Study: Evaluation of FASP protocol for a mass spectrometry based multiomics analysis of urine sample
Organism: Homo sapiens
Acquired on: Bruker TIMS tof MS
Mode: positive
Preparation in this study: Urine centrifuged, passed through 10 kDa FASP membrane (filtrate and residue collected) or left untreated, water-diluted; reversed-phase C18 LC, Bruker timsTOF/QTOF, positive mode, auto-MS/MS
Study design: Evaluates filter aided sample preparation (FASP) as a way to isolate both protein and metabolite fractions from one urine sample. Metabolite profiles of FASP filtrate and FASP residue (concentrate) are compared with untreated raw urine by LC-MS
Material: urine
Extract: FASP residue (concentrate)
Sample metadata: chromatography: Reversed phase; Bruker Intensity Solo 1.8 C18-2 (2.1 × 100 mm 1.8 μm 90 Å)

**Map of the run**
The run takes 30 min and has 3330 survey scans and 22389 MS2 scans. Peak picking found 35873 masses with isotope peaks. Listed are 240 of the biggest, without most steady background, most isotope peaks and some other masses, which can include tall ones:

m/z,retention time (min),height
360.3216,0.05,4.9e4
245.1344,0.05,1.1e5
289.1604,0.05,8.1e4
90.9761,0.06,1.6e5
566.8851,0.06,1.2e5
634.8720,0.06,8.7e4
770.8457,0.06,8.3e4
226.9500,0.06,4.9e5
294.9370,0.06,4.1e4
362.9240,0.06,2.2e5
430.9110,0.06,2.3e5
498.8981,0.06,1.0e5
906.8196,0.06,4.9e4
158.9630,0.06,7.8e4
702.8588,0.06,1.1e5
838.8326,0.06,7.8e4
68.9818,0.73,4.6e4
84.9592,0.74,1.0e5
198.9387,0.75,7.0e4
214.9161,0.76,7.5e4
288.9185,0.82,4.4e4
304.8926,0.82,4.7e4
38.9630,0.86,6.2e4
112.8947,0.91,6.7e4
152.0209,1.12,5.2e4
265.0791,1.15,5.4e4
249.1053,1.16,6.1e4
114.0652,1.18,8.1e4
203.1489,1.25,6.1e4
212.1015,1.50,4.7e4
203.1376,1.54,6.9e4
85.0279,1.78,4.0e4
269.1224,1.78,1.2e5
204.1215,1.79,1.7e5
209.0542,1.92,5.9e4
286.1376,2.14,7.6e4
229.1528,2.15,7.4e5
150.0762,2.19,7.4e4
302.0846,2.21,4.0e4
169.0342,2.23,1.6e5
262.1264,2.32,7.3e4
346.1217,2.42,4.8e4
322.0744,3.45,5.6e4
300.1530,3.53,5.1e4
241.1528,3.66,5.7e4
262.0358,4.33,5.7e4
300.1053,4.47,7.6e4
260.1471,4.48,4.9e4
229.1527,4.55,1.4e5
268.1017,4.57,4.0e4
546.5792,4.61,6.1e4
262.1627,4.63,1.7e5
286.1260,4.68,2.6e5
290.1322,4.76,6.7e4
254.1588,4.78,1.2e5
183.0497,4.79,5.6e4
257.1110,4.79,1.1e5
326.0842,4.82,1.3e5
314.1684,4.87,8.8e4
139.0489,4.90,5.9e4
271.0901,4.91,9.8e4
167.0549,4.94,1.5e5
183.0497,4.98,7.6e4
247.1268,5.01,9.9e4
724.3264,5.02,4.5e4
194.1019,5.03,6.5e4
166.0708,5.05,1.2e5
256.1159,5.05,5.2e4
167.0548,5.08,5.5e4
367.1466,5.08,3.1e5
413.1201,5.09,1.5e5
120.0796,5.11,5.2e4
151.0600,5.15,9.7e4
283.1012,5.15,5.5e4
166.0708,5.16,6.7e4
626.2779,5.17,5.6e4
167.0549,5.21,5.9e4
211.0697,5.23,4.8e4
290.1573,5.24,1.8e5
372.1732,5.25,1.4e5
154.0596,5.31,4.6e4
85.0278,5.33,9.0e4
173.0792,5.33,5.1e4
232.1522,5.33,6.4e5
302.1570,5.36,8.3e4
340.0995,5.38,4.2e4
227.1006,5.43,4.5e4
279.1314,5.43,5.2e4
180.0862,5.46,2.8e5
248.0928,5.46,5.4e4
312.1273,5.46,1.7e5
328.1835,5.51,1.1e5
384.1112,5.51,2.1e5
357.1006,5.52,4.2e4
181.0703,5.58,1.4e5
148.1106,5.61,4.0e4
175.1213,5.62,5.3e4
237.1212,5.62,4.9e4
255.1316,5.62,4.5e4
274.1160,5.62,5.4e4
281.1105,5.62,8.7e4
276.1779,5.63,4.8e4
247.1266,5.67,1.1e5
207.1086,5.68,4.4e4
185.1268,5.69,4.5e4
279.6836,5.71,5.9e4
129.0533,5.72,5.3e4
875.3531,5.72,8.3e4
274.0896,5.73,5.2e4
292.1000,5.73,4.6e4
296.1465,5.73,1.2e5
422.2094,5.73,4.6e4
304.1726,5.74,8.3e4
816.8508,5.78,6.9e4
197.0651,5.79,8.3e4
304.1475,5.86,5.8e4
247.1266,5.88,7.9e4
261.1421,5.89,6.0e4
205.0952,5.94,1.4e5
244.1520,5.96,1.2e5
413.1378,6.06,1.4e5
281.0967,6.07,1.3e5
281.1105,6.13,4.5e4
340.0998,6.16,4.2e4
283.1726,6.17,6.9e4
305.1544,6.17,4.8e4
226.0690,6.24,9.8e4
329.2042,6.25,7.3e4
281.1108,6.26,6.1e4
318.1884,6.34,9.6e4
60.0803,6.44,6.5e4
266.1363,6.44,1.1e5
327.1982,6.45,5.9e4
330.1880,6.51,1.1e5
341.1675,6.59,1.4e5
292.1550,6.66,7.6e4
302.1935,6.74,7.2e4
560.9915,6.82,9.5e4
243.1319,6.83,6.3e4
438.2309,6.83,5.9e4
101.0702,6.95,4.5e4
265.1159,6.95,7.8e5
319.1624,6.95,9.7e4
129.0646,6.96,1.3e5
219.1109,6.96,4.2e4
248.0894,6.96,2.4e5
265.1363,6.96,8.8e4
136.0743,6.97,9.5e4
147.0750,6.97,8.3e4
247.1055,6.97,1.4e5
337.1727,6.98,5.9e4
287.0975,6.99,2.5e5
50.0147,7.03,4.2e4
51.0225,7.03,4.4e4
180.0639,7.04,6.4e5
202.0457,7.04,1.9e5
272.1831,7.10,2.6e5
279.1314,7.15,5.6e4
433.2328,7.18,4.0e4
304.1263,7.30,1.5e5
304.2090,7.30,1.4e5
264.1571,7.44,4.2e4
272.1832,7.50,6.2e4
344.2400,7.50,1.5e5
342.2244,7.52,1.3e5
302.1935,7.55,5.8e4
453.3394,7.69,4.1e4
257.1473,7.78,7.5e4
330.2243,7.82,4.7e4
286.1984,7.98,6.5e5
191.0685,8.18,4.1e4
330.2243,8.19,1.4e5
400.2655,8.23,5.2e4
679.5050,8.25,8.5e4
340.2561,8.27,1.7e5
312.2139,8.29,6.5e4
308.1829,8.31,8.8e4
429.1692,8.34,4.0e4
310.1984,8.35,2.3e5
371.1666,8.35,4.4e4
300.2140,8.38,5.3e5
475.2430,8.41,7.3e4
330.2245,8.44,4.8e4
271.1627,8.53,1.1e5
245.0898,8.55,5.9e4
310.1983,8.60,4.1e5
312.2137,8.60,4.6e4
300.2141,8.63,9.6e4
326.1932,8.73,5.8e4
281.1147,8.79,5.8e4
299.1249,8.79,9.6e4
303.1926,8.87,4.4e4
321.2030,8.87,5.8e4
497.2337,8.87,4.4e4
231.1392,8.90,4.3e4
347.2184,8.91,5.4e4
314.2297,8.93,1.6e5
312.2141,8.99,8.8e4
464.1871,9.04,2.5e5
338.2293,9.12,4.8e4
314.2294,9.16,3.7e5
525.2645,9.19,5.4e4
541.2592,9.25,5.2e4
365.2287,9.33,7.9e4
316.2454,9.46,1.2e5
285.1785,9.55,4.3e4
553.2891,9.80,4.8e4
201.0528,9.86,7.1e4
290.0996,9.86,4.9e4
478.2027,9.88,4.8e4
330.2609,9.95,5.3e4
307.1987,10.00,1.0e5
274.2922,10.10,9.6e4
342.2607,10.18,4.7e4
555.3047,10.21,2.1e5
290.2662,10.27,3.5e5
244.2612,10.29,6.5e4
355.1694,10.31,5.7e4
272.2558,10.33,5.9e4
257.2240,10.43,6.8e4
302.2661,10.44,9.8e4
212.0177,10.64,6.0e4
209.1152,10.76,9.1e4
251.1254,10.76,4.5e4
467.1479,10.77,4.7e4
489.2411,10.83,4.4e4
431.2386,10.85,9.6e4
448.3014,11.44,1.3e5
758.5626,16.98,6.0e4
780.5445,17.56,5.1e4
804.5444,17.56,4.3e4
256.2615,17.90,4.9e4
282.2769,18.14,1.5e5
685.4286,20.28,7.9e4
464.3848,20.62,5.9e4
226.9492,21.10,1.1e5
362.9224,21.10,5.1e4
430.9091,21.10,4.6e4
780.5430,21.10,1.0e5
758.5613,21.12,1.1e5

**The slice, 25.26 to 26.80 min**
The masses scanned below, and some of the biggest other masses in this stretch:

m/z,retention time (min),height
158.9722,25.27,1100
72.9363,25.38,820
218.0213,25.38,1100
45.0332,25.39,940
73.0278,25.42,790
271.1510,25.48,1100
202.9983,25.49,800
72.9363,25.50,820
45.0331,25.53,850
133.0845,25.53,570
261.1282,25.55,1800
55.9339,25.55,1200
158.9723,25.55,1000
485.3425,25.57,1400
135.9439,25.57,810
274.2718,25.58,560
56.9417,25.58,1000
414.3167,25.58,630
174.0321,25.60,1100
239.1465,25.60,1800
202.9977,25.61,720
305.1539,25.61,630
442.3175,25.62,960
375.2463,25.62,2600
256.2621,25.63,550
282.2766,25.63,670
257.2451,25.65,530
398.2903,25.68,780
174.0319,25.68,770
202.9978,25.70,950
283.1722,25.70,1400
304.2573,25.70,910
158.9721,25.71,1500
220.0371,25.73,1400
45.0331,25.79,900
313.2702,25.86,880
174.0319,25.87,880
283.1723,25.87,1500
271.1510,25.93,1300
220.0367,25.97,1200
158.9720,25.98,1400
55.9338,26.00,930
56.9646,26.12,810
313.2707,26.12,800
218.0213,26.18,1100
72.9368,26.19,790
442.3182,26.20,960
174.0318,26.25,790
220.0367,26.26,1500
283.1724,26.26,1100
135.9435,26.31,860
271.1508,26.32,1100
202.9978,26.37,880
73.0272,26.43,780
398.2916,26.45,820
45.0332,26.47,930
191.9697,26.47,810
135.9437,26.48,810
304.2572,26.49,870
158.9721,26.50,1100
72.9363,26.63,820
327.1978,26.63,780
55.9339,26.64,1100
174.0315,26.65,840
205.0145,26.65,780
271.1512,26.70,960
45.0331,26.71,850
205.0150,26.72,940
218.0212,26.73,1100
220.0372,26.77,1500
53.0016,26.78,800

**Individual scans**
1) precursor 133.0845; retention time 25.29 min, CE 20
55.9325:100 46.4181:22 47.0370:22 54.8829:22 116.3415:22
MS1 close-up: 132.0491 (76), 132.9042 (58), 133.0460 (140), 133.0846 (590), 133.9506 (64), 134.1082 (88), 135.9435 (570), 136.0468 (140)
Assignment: Tentative composition C6H13O3+. A better scan would help confirm this. Much of the strong signal is not assigned to this ion.

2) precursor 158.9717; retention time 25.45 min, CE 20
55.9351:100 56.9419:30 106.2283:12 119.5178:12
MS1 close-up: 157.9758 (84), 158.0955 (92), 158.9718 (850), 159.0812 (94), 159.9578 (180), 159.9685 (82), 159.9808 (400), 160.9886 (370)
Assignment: Reads as iron adduct ion (FeC4H7O3+). A better scan would help confirm this. Estimated probability 0.90.

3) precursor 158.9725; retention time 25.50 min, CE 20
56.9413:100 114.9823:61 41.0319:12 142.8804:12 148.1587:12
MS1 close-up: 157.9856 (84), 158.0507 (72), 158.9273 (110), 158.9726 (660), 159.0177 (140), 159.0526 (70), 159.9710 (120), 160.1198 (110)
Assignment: Reads as inorganic or metal-containing ion. Estimated probability 0.65.

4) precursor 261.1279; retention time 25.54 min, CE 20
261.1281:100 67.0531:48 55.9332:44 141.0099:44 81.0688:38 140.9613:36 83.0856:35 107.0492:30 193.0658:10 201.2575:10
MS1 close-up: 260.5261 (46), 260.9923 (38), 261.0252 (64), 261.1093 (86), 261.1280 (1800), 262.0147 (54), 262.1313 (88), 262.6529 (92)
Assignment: [M+Na]+ of C10H22O6; best candidate, uncertain: pentaethylene glycol, OCCOCCOCCOCCOCCO. This ion alone may not settle the call. Estimated probability 0.56.
Peaks:
67.0531 C5H7+
81.0688 C6H9+
83.0856 C6H11+
107.0492 C7H7O+
261.1281 precursor

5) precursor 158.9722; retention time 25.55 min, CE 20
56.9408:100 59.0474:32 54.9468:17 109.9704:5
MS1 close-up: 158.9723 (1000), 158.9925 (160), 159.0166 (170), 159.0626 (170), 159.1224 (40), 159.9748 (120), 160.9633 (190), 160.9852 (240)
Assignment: Reads as inorganic or metal-containing ion. Estimated probability 0.80.

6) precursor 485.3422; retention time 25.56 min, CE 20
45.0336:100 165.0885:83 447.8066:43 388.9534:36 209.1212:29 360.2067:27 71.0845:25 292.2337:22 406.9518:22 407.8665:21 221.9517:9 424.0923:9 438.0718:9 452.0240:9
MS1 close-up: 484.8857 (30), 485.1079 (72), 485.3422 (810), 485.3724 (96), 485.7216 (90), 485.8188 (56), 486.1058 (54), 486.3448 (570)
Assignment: Low-mass fragments fit 71.0845 C5H11+, 45.0336 C2H5O+.

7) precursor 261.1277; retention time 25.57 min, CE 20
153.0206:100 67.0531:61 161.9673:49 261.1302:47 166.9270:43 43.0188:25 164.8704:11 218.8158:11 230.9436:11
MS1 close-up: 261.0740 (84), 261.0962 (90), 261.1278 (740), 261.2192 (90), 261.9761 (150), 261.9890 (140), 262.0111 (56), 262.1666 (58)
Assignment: Tentative composition C10H22NaO6+. This ion alone may not settle the call. Much of the strong signal is not assigned to this ion.

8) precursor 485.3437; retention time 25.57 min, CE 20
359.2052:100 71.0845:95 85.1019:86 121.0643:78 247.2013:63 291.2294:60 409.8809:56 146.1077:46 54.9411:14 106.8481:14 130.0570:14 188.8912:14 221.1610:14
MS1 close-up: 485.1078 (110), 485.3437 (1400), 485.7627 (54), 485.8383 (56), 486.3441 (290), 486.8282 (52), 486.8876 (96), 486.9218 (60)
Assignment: Low-mass fragments fit 121.0643 C8H9O+, 71.0845 C5H11+.

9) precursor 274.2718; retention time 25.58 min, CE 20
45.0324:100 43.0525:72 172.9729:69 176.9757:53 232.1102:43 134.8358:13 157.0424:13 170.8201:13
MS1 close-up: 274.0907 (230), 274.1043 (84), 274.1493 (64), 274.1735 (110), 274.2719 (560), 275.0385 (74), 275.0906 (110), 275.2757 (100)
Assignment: [M+NH4]+ of C16H32O2; a weak lead is Palmitic acid, CCCCCCCCCCCCCCCC(=O)O or something close to it. Much of the strong signal is not assigned to this ion. The spectrum may be mixed.

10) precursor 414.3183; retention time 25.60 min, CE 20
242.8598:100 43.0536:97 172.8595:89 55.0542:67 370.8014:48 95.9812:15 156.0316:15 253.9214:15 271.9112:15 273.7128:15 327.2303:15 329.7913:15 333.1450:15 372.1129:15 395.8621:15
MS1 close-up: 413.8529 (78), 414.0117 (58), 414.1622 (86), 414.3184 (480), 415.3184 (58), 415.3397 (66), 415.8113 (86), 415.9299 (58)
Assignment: Low-mass fragments fit 55.0542 C4H7+, 43.0536 C3H7+.

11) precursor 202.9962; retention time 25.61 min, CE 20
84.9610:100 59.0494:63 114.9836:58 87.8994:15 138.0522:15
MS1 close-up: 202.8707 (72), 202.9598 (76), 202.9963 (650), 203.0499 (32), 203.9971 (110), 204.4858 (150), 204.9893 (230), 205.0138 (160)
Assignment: Reads as inorganic or metal-containing ion. Estimated probability 0.65.

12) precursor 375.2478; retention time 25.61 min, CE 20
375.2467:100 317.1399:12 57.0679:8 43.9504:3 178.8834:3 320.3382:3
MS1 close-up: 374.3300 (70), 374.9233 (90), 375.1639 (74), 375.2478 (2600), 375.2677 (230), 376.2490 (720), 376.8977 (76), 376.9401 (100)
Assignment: Tentative composition C21H36NaO4+. This ion alone may not settle the call.

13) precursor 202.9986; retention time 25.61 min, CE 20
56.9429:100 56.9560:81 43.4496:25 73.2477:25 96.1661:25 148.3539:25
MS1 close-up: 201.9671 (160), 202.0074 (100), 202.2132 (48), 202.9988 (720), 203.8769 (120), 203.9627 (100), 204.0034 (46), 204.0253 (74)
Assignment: Reads as inorganic or metal-containing ion. A better scan would help confirm this. Estimated probability 0.78.

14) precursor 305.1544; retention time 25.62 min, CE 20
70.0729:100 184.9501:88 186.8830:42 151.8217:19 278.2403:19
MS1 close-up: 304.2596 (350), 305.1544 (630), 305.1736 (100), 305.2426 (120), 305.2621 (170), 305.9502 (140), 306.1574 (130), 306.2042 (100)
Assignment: Tentative composition C12H26NaO7+. This ion alone may not settle the call. Much of the strong signal is not assigned to this ion. The spectrum may be mixed.

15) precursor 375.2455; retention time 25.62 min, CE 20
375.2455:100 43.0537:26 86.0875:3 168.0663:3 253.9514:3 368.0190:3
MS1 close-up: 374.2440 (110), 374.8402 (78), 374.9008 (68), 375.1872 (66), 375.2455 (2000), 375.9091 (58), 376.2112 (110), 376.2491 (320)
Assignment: Ranked ion formulas (unconfirmed): C18H35N2O6+, score 0.31. Low-mass fragments fit 43.0537 C3H7+.

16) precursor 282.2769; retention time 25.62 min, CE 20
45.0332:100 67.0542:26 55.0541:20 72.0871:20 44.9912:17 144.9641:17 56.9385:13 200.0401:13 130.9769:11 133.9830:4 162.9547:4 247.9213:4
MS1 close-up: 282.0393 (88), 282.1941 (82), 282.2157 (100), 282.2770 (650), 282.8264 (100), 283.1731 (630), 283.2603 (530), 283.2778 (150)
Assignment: Tentative composition C18H36NO+. Estimated probability 0.71.
Peaks:
45.0332 C2H5O+
55.0541 C4H7+
67.0542 C5H7+

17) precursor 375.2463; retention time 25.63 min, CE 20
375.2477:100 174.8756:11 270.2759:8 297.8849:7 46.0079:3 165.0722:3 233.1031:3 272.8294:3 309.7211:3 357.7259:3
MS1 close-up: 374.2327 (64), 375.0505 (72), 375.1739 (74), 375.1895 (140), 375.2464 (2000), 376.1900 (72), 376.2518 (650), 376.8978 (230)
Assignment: Tentative composition C21H36NaO4+. This ion alone may not settle the call.

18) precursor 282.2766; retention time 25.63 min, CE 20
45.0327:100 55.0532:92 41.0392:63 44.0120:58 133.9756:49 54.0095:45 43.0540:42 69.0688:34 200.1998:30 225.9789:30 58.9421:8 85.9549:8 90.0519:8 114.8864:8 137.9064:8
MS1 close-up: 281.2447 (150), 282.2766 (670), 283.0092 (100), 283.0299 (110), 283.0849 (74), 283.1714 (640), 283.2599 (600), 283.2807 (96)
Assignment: Ion formula C18H36NO+; adduct and structure open. Estimated probability 0.92.
Peaks:
41.0392 C3H5+
43.0540 C3H7+
44.0120 CH2NO+
45.0327 C2H5O+
55.0532 C4H7+
69.0688 C5H9+
200.1998 C12H26NO+

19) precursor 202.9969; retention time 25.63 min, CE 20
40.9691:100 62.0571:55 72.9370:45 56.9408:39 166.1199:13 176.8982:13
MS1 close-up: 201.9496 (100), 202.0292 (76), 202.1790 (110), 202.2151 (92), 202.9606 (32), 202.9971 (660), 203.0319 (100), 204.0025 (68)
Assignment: Reads as inorganic or metal-containing ion. Estimated probability 0.80.

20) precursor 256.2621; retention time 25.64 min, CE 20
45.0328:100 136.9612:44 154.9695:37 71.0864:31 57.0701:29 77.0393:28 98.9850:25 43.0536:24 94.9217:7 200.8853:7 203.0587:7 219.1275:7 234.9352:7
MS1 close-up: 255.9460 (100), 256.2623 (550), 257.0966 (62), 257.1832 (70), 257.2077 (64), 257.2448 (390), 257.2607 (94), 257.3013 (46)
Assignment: Low-mass fragments fit 45.0328 C2H5O+, 43.0536 C3H7+.

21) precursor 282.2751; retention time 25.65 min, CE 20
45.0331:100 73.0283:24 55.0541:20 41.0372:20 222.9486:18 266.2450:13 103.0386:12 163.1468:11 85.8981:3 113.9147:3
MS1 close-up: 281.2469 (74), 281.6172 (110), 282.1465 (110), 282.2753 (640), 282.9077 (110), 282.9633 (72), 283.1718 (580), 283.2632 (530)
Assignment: Low-mass fragments fit 73.0283 C3H5O2+, 55.0541 C4H7+, 45.0331 C2H5O+.

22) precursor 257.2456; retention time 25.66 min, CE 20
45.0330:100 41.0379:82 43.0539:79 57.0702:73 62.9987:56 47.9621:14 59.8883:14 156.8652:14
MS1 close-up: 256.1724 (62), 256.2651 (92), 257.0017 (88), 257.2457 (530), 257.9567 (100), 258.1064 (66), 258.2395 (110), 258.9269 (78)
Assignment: Tentative composition C16H33O2+. Estimated probability 0.66.
Peaks:
41.0379 C3H5+
43.0539 C3H7+
45.0330 C2H5O+
57.0702 C4H9+
Possible structures for C16H32O2 [M+H]+ (probability):
Hexyl decanoate, CCCCCCCCCC(=O)OCCCCCC 0.25
other 0.75

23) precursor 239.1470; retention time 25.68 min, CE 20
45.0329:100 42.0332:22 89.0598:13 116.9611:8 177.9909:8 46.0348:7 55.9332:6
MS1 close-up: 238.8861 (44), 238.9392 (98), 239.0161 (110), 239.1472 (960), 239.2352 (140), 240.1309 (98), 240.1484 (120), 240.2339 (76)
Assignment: Likely formula C10H22O6 ([M+H]+, ion C10H23O6+). A better scan would help confirm this. Estimated probability 0.92.
Peaks:
45.0329 C2H5O+
89.0598 C4H9O2+
Possible structures for C10H22O6 [M+H]+ (probability):
pentaethylene glycol, OCCOCCOCCOCCOCCO 0.27
other 0.73

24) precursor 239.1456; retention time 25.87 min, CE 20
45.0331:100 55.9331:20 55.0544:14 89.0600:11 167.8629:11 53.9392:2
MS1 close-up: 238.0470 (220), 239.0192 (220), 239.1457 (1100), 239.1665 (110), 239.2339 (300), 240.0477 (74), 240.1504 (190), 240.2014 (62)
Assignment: Likely formula C10H22O6 ([M+H]+, ion C10H23O6+). Estimated probability 0.96. Class: Organooxygen compounds.
Peaks:
45.0331 C2H5O+
55.0544 C4H7+
89.0600 C4H9O2+

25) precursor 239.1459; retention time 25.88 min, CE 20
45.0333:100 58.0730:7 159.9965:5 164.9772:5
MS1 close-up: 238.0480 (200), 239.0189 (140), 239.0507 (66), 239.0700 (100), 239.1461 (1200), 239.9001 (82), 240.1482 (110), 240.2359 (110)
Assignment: Likely formula C10H22O6 ([M+H]+, ion C10H23O6+). A better scan would help confirm this. Estimated probability 0.92.
Peaks:
45.0333 C2H5O+
Possible structures for C10H22O6 [M+H]+ (probability):
pentaethylene glycol, OCCOCCOCCOCCOCCO 0.27
other 0.73

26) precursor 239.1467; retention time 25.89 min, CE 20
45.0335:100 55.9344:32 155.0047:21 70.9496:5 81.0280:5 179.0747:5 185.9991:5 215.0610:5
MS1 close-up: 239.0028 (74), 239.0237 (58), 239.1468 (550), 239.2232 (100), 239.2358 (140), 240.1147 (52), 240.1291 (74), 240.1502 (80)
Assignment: Likely formula C10H22O6 ([M+H]+, ion C10H23O6+). A better scan would help confirm this. Estimated probability 0.92.
Peaks:
45.0335 C2H5O+
Possible structures for C10H22O6 [M+H]+ (probability):
pentaethylene glycol, OCCOCCOCCOCCOCCO 0.27
other 0.73

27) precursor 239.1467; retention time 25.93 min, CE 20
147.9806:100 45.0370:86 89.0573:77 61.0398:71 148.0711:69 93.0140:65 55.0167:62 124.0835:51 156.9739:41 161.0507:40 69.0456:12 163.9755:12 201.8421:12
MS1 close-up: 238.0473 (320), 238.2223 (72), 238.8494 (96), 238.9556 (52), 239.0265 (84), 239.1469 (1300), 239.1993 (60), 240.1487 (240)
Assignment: Ion formula C10H23O6+; adduct and structure open. A better scan would help confirm this. Much of the strong signal is not assigned to this ion.

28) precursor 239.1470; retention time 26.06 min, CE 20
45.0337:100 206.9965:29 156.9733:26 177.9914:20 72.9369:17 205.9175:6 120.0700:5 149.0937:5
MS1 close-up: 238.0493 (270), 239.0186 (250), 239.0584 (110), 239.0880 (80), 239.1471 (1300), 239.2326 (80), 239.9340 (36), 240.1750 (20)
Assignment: Likely formula C10H22O6 ([M+H]+, ion C10H23O6+). A better scan would help confirm this. Estimated probability 0.92.
Peaks:
45.0337 C2H5O+
Possible structures for C10H22O6 [M+H]+ (probability):
pentaethylene glycol, OCCOCCOCCOCCOCCO 0.46
other 0.54

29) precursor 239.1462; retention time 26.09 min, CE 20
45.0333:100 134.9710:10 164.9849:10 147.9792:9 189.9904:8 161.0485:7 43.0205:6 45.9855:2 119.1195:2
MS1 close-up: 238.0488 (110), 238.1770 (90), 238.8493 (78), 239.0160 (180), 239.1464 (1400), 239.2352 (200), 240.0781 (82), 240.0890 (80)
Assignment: Likely formula C10H22O6 ([M+H]+, ion C10H23O6+). A better scan would help confirm this. Estimated probability 0.92.
Peaks:
45.0333 C2H5O+
Possible structures for C10H22O6 [M+H]+ (probability):
pentaethylene glycol, OCCOCCOCCOCCOCCO 0.46
other 0.54

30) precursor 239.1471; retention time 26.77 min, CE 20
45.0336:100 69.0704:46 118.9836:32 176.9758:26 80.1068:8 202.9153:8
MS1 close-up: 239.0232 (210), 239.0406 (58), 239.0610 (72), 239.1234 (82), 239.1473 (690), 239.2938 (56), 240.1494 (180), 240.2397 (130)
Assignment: Ion formula C10H23O6+; adduct and structure open. A better scan would help confirm this.

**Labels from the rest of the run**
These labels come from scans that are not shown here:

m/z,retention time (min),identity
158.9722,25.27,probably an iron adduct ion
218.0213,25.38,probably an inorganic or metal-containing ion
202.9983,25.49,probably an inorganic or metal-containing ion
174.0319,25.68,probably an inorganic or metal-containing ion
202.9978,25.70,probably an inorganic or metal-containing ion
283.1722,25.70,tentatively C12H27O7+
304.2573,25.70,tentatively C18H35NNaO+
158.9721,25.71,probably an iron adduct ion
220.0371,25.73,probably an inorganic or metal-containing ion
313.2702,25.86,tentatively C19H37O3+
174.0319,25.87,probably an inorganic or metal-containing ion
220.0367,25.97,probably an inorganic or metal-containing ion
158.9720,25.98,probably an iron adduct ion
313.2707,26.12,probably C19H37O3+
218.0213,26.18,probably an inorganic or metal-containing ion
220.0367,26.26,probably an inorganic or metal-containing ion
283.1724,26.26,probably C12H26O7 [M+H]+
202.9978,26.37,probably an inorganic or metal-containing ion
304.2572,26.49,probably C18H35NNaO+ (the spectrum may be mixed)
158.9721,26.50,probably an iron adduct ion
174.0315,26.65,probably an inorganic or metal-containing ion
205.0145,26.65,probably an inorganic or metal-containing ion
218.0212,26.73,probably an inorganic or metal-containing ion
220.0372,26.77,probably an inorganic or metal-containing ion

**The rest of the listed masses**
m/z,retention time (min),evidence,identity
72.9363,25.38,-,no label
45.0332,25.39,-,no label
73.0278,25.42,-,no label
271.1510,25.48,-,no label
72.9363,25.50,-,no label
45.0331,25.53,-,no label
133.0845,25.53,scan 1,tentatively C6H13O3+ (the spectrum may be mixed)
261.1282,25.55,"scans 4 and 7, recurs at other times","tentatively pentaethylene glycol, C10H22O6 [M+Na]+, usually a lab contaminant (perhaps background, or a peak's tail)"
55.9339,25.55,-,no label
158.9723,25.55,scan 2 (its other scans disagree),probably an iron adduct ion
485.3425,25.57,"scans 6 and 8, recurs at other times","no label (perhaps background, or a peak's tail)"
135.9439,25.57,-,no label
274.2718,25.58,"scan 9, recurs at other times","tentatively Palmitic acid or an isomer, C16H32O2 [M+NH4]+ (the spectrum may be mixed) (perhaps background, or a peak's tail)"
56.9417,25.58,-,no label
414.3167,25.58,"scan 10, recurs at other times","no label (perhaps background, or a peak's tail)"
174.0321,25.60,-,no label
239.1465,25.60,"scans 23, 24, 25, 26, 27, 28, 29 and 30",probably C10H22O6 [M+H]+
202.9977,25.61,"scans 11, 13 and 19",probably an inorganic or metal-containing ion
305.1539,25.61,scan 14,tentatively C12H26NaO7+ (the spectrum may be mixed)
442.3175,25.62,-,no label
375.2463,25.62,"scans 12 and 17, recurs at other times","tentatively C21H36NaO4+ (perhaps background, or a peak's tail)"
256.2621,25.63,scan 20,no label
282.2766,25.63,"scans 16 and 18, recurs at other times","tentatively C18H36NO+ (perhaps background, or a peak's tail)"
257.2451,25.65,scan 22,tentatively C16H33O2+
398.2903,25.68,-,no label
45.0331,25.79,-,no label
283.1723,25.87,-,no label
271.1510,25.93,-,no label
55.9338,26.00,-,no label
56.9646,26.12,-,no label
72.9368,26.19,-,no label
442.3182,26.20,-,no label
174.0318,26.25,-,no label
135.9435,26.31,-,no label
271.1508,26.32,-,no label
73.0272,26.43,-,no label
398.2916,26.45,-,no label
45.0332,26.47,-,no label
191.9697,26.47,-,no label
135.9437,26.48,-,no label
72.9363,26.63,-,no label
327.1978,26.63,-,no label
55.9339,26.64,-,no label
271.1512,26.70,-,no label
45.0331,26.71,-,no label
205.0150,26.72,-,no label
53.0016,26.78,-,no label